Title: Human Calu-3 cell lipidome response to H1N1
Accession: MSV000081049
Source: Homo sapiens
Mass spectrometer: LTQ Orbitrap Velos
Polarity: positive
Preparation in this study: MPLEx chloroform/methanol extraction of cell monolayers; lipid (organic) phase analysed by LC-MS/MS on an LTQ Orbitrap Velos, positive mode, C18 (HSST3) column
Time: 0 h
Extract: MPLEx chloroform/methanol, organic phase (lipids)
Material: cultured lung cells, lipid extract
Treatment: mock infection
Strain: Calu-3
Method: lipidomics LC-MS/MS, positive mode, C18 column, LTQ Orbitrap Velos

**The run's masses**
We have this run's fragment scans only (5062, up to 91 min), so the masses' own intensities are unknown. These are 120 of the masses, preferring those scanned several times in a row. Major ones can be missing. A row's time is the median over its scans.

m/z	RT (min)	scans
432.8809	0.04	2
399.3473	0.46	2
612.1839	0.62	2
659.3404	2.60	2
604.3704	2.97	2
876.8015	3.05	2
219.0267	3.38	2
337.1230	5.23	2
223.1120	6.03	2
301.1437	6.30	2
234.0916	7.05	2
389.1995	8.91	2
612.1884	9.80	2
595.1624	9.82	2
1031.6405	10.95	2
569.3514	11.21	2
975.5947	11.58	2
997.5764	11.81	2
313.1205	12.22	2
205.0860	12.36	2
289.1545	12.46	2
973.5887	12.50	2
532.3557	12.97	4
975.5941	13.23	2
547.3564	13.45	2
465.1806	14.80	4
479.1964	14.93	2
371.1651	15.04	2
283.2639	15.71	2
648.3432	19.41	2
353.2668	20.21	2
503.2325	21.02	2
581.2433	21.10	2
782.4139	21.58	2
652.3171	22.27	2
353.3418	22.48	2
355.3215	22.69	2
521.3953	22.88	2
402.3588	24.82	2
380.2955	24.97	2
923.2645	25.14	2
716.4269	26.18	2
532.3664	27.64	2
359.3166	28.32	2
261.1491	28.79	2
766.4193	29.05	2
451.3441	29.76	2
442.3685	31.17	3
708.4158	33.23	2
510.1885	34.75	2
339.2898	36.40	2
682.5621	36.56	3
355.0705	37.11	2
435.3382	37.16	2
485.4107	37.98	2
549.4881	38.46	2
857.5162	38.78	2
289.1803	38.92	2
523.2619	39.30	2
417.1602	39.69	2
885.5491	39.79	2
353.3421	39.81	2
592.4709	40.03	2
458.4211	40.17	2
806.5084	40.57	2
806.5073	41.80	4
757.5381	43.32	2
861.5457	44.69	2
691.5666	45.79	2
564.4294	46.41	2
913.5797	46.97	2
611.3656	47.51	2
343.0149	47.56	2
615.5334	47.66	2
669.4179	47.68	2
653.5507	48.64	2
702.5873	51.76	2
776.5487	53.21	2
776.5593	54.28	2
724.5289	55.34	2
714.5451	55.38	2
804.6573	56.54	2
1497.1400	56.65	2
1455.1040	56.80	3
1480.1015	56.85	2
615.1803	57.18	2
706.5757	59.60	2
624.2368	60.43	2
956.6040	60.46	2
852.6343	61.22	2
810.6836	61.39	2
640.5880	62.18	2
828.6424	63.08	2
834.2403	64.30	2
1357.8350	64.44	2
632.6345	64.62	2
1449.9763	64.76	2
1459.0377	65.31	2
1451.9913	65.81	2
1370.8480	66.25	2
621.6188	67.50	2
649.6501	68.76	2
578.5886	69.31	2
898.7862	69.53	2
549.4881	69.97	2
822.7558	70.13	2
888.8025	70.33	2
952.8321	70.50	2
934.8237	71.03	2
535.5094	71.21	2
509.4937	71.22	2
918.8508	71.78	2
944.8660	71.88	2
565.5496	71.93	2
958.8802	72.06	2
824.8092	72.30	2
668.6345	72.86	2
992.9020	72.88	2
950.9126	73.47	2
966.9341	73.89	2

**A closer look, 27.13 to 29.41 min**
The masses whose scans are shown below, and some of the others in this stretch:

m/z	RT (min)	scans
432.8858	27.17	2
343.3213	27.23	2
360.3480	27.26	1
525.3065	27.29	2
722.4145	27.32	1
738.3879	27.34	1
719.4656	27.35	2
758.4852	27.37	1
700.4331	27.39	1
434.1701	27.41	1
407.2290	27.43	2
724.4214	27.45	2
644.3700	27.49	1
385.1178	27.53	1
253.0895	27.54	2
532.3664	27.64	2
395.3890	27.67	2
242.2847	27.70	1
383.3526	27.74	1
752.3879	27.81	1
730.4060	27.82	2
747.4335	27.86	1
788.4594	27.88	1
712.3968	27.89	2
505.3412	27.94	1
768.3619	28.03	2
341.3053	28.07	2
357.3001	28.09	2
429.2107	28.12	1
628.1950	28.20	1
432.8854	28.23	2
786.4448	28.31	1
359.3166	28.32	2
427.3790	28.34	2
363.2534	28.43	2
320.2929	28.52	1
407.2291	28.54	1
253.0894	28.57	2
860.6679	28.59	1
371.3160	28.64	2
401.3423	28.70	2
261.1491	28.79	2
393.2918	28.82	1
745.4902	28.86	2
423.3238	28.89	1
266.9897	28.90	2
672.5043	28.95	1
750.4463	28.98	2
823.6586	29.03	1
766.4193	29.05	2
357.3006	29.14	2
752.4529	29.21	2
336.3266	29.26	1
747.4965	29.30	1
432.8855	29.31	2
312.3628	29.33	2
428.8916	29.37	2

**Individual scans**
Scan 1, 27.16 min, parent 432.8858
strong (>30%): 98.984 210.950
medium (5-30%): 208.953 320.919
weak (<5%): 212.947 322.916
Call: Likely inorganic or metal-containing ion.

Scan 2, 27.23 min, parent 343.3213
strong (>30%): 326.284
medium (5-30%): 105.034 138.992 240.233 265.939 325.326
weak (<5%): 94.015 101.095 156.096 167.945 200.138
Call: Best ion formula, uncertain: C21H43O3+.

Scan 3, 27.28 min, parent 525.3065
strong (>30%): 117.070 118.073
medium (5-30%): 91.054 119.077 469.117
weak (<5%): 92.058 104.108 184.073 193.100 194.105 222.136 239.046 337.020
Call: Low-mass fragments fit 117.070 C9H9+, 91.054 C7H7+. No confident formula. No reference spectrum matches.

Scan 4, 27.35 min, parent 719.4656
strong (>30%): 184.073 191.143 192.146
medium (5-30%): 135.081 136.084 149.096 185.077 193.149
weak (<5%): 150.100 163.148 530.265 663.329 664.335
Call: Low-mass fragments fit 149.096 C10H13O+, 135.081 C9H11O+. No confident formula. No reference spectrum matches.

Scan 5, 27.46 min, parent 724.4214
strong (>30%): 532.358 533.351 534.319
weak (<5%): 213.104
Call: Best ion formula, uncertain: C42H57N3NaO6+. What was isolated is the M+2 isotope of that ion.

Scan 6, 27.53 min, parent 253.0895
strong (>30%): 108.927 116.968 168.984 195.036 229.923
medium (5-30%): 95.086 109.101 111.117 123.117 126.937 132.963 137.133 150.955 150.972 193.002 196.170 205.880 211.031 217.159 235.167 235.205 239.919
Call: Low-mass fragments fit 123.117 C9H15+, 111.117 C8H15+, 109.101 C8H13+, 95.086 C7H11+. No confident formula. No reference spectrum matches.

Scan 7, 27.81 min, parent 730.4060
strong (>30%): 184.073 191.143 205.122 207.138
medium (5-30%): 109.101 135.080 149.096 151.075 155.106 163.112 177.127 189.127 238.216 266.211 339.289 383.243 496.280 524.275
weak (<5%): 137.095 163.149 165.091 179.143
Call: Low-mass fragments fit 163.112 C11H15O+, 149.096 C10H13O+, 135.080 C9H11O+, 109.101 C8H13+. No confident formula. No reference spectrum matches.

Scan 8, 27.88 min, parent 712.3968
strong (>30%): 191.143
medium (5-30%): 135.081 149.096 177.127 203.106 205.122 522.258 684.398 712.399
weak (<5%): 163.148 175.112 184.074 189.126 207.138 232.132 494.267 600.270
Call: Low-mass fragments fit 149.096 C10H13O+, 135.081 C9H11O+. No confident formula. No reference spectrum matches.

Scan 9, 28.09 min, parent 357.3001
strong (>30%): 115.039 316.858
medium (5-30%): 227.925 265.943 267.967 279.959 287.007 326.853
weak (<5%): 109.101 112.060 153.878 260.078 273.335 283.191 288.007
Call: Best ion formula, uncertain: C21H41O4+. Much of the strong signal is not assigned to this ion.

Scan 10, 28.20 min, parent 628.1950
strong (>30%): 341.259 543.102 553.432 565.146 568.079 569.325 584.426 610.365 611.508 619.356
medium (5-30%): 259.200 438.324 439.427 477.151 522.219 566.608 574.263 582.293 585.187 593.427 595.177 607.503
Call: Losses from the precursor: HNCO to 585.187. No confident formula. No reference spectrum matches.

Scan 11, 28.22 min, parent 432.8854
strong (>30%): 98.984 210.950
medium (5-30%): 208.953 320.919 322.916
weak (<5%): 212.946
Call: Likely inorganic or metal-containing ion.

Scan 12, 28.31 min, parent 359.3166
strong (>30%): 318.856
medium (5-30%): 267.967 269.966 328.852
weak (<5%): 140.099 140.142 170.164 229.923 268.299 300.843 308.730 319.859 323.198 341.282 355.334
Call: Best ion formula, uncertain: C21H43O4+. This scan alone may not settle the call.

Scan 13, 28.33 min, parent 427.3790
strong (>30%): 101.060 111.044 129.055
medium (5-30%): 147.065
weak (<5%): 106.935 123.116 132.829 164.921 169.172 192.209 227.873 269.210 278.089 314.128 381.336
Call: C26H51O4+; most likely C26H50O4 as [M+H]+. No structure assigned. Likely class: Fatty Acyls.
Peaks:
  147.065 C6H11O4+
  129.055 C6H9O3+
  111.044 C6H7O2+
  101.060 C5H9O2+
Candidates for C26H50O4 [M+H]+, with the chance of each:
  21% bis(8-methylnonyl) hexanedioate, CC(C)CCCCCCCOC(=O)CCCCC(=O)OCCCCCCCC(C)C
  8% didecyl hexanedioate, CCCCCCCCCCOC(=O)CCCCC(=O)OCCCCCCCCCC
  3% bis(5-methyl-2-propan-2-ylhexyl) hexanedioate, CC(C)CCC(COC(=O)CCCCC(=O)OCC(CCC(C)C)C(C)C)C(C)C
  68% something else

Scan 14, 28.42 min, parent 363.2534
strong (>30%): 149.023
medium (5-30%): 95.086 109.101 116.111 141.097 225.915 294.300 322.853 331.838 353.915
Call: C22H35O4+; most likely C22H34O4 as [M+H]+. No structure assigned. Likely class: Benzene and substituted derivatives.
Peaks:
  149.023 C8H5O3+
  109.101 C8H13+
  95.086 C7H11+
Candidates for C22H34O4 [M+H]+, with the chance of each:
  14% Diheptyl phthalate, CCCCCCCOC(=O)c1ccccc1C(=O)OCCCCCCC
  8% Diisoheptyl phthalate, CC(C)CCCCOC(=O)c1ccccc1C(=O)OCCCCC(C)C
  3% 2-(12-methyltridecoxycarbonyl)benzoic acid, CC(C)CCCCCCCCCCCOC(=O)c1ccccc1C(=O)O
  75% something else

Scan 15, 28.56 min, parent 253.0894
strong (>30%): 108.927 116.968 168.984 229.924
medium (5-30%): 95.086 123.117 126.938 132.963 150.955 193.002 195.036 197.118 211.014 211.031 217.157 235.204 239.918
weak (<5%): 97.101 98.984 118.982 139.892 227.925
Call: Low-mass fragments fit 123.117 C9H15+, 95.086 C7H11+. No confident formula. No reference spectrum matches.

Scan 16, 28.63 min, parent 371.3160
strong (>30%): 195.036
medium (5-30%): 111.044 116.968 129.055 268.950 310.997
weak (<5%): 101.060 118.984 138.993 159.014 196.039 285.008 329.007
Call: The ion is C22H43O4+. This scan alone may not settle the call. Much of the strong signal is not assigned to this ion.

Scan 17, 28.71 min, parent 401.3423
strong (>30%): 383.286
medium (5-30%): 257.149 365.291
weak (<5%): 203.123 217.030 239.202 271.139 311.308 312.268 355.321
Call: The ion is C27H45O2+. This scan alone may not settle the call. Much of the strong signal is not assigned to this ion.

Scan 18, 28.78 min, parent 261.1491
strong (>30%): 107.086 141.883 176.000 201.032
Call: Best ion formula, uncertain: C16H21O3+. This ion alone may not settle the call.

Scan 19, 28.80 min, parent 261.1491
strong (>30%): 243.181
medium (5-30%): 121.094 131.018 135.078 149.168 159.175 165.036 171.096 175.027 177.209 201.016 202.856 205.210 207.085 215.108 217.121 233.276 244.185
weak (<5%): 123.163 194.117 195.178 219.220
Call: Losses from the precursor: C2H6O to 215.108. No confident formula. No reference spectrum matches.

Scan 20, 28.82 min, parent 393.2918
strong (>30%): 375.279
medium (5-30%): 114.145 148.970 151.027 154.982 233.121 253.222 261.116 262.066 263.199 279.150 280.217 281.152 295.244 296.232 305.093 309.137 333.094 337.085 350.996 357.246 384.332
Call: Ranked ion formulas (unconfirmed): C26H37N2O+, score 0.49. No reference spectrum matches.

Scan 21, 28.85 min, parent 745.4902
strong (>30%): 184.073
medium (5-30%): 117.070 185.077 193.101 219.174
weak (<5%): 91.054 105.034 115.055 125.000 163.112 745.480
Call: Low-mass fragments fit 117.070 C9H9+. Ranked ion formulas (unconfirmed): C35H75N2O10P2+, score 0.45. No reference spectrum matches.

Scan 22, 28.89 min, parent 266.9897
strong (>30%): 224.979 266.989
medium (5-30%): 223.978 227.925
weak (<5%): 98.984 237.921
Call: Likely inorganic or metal-containing ion.

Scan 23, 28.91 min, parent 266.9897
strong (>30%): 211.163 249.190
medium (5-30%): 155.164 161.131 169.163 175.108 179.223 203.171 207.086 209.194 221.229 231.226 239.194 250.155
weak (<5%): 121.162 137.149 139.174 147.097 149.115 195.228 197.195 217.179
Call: Likely inorganic or metal-containing ion. This scan alone may not settle the call.

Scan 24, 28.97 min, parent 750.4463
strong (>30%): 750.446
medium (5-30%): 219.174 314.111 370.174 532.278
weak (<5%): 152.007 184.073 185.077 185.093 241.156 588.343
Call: C44H61N3NaO6+; most likely C44H61N3O6 as [M+Na]+. No structure assigned.
Peaks:
  750.446 C44H61N3NaO6+ (precursor)
  532.278 C29H39N3NaO5+
  370.174 C18H25N3NaO4+
  314.111 C14H17N3NaO4+
  241.156 C15H22NaO+
  219.174 C15H23O+
  185.093 C11H14NaO+
  152.007 C3H3N3NaO3+
Candidates for C44H61N3O6 [M+Na]+, with the chance of each:
  24% CC(C)(C)c1cc(Cn2c(=O)n(Cc3cc(C(C)(C)C)c(O)c(C(C)(C)C)c3)c(=O)n(Cc3cc(C(C)(C)C)c(O)c(C(C)(C)C)c3)c2=O)ccc1O
  3% CCCCc1cc(O)ccc1Cn1c(=O)n(Cc2cc(CCCC)c(O)c(CCCC)c2)c(=O)n(Cc2cc(CCCC)c(O)c(CCCC)c2)c1=O
  73% something else

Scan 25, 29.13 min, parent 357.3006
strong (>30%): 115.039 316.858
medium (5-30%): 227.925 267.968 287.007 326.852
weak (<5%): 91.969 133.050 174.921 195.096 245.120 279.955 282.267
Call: Best ion formula, uncertain: C21H41O4+. Much of the strong signal is not assigned to this ion.

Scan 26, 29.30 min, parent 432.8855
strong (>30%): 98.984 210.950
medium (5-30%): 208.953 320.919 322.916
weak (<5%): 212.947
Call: Likely inorganic or metal-containing ion.

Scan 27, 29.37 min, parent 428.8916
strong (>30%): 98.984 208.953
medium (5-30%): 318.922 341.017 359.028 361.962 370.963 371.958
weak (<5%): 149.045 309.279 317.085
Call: [M+H]+ of C9H15Cl6O4P; probably Tris(1,3-dichloro-2-propyl) phosphate, O=P(OC(CCl)CCl)(OC(CCl)CCl)OC(CCl)CCl or a near isomer. Likely class: Organic phosphoric acids and derivatives.
Peaks:
  208.953 C3H8Cl2O4P+
Candidates for C9H15Cl6O4P [M+H]+, with the chance of each:
  40% Tris(1,3-dichloro-2-propyl) phosphate, O=P(OC(CCl)CCl)(OC(CCl)CCl)OC(CCl)CCl
  60% something else

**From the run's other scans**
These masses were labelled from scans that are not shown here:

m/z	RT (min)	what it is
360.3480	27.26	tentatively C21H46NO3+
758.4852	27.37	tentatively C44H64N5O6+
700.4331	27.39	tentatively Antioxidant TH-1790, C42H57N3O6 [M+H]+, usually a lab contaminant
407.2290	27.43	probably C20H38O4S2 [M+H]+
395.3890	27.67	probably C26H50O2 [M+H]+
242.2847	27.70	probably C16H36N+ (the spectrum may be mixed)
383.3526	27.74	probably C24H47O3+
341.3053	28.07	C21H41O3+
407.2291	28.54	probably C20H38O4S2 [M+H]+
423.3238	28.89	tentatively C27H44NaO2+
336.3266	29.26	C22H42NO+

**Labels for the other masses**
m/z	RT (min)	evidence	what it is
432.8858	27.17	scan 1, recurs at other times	probably an inorganic or metal-containing ion (perhaps background, or a peak's tail)
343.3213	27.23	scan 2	tentatively C21H43O3+
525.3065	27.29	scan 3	unassigned
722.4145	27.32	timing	probably [M+Na]+ of the molecule that gives 700.4331 (tentatively Antioxidant TH-1790), usually a lab contaminant
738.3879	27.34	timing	probably [M+K]+ of the molecule that gives 700.4331 (tentatively Antioxidant TH-1790), usually a lab contaminant
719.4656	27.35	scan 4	unassigned
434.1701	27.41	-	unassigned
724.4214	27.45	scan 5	perhaps an isotope peak of C42H57N3NaO6+
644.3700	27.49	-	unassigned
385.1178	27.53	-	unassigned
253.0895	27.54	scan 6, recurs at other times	unassigned (perhaps background, or a peak's tail)
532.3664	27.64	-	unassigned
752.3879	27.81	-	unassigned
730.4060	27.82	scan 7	unassigned
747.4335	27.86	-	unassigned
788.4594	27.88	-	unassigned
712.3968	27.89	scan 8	unassigned
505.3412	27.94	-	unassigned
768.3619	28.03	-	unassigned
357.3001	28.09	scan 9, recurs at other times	tentatively C21H41O4+ (the spectrum may be mixed) (perhaps background, or a peak's tail)
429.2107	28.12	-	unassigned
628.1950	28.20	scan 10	unassigned
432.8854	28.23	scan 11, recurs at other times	probably an inorganic or metal-containing ion (perhaps background, or a peak's tail)
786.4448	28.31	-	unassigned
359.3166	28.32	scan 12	tentatively C21H43O4+
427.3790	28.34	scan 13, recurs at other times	probably C26H50O4 [M+H]+ (perhaps background, or a peak's tail)
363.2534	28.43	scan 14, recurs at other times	probably C22H34O4 [M+H]+ (perhaps background, or a peak's tail)
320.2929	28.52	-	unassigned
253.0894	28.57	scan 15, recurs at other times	unassigned (perhaps background, or a peak's tail)
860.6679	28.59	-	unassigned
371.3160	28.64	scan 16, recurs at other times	probably C22H43O4+ (the spectrum may be mixed) (perhaps background, or a peak's tail)
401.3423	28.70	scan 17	probably C27H45O2+ (the spectrum may be mixed)
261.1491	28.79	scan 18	tentatively C16H21O3+
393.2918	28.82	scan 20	unassigned
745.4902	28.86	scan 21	unassigned
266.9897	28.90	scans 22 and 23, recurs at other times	probably an inorganic or metal-containing ion (perhaps background, or a peak's tail)
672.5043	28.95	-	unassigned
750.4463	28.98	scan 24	probably C44H61N3O6 [M+Na]+
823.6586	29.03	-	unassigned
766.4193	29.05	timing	probably [M+K]+ of the molecule that gives 750.4463 (C44H61N3O6)
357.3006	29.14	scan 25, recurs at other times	tentatively C21H41O4+ (the spectrum may be mixed) (perhaps background, or a peak's tail)
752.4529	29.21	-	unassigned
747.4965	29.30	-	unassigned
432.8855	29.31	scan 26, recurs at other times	probably an inorganic or metal-containing ion (perhaps background, or a peak's tail)
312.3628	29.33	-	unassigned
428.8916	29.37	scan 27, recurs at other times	likely Tris(1,3-dichloro-2-propyl) phosphate or an isomer, C9H15Cl6O4P [M+H]+, usually a lab contaminant (perhaps background, or a peak's tail)

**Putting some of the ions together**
- At 27.39 min, 3 masses probably come from one molecule, tentatively Antioxidant TH-1790 (C42H57N3O6), usually a lab contaminant: 700.4331 [M+H]+, 722.4145 [M+Na]+ and 738.3879 [M+K]+.
- At 28.98 min, 2 masses probably come from one molecule, C44H61N3O6: 750.4463 [M+Na]+ and 766.4193 [M+K]+.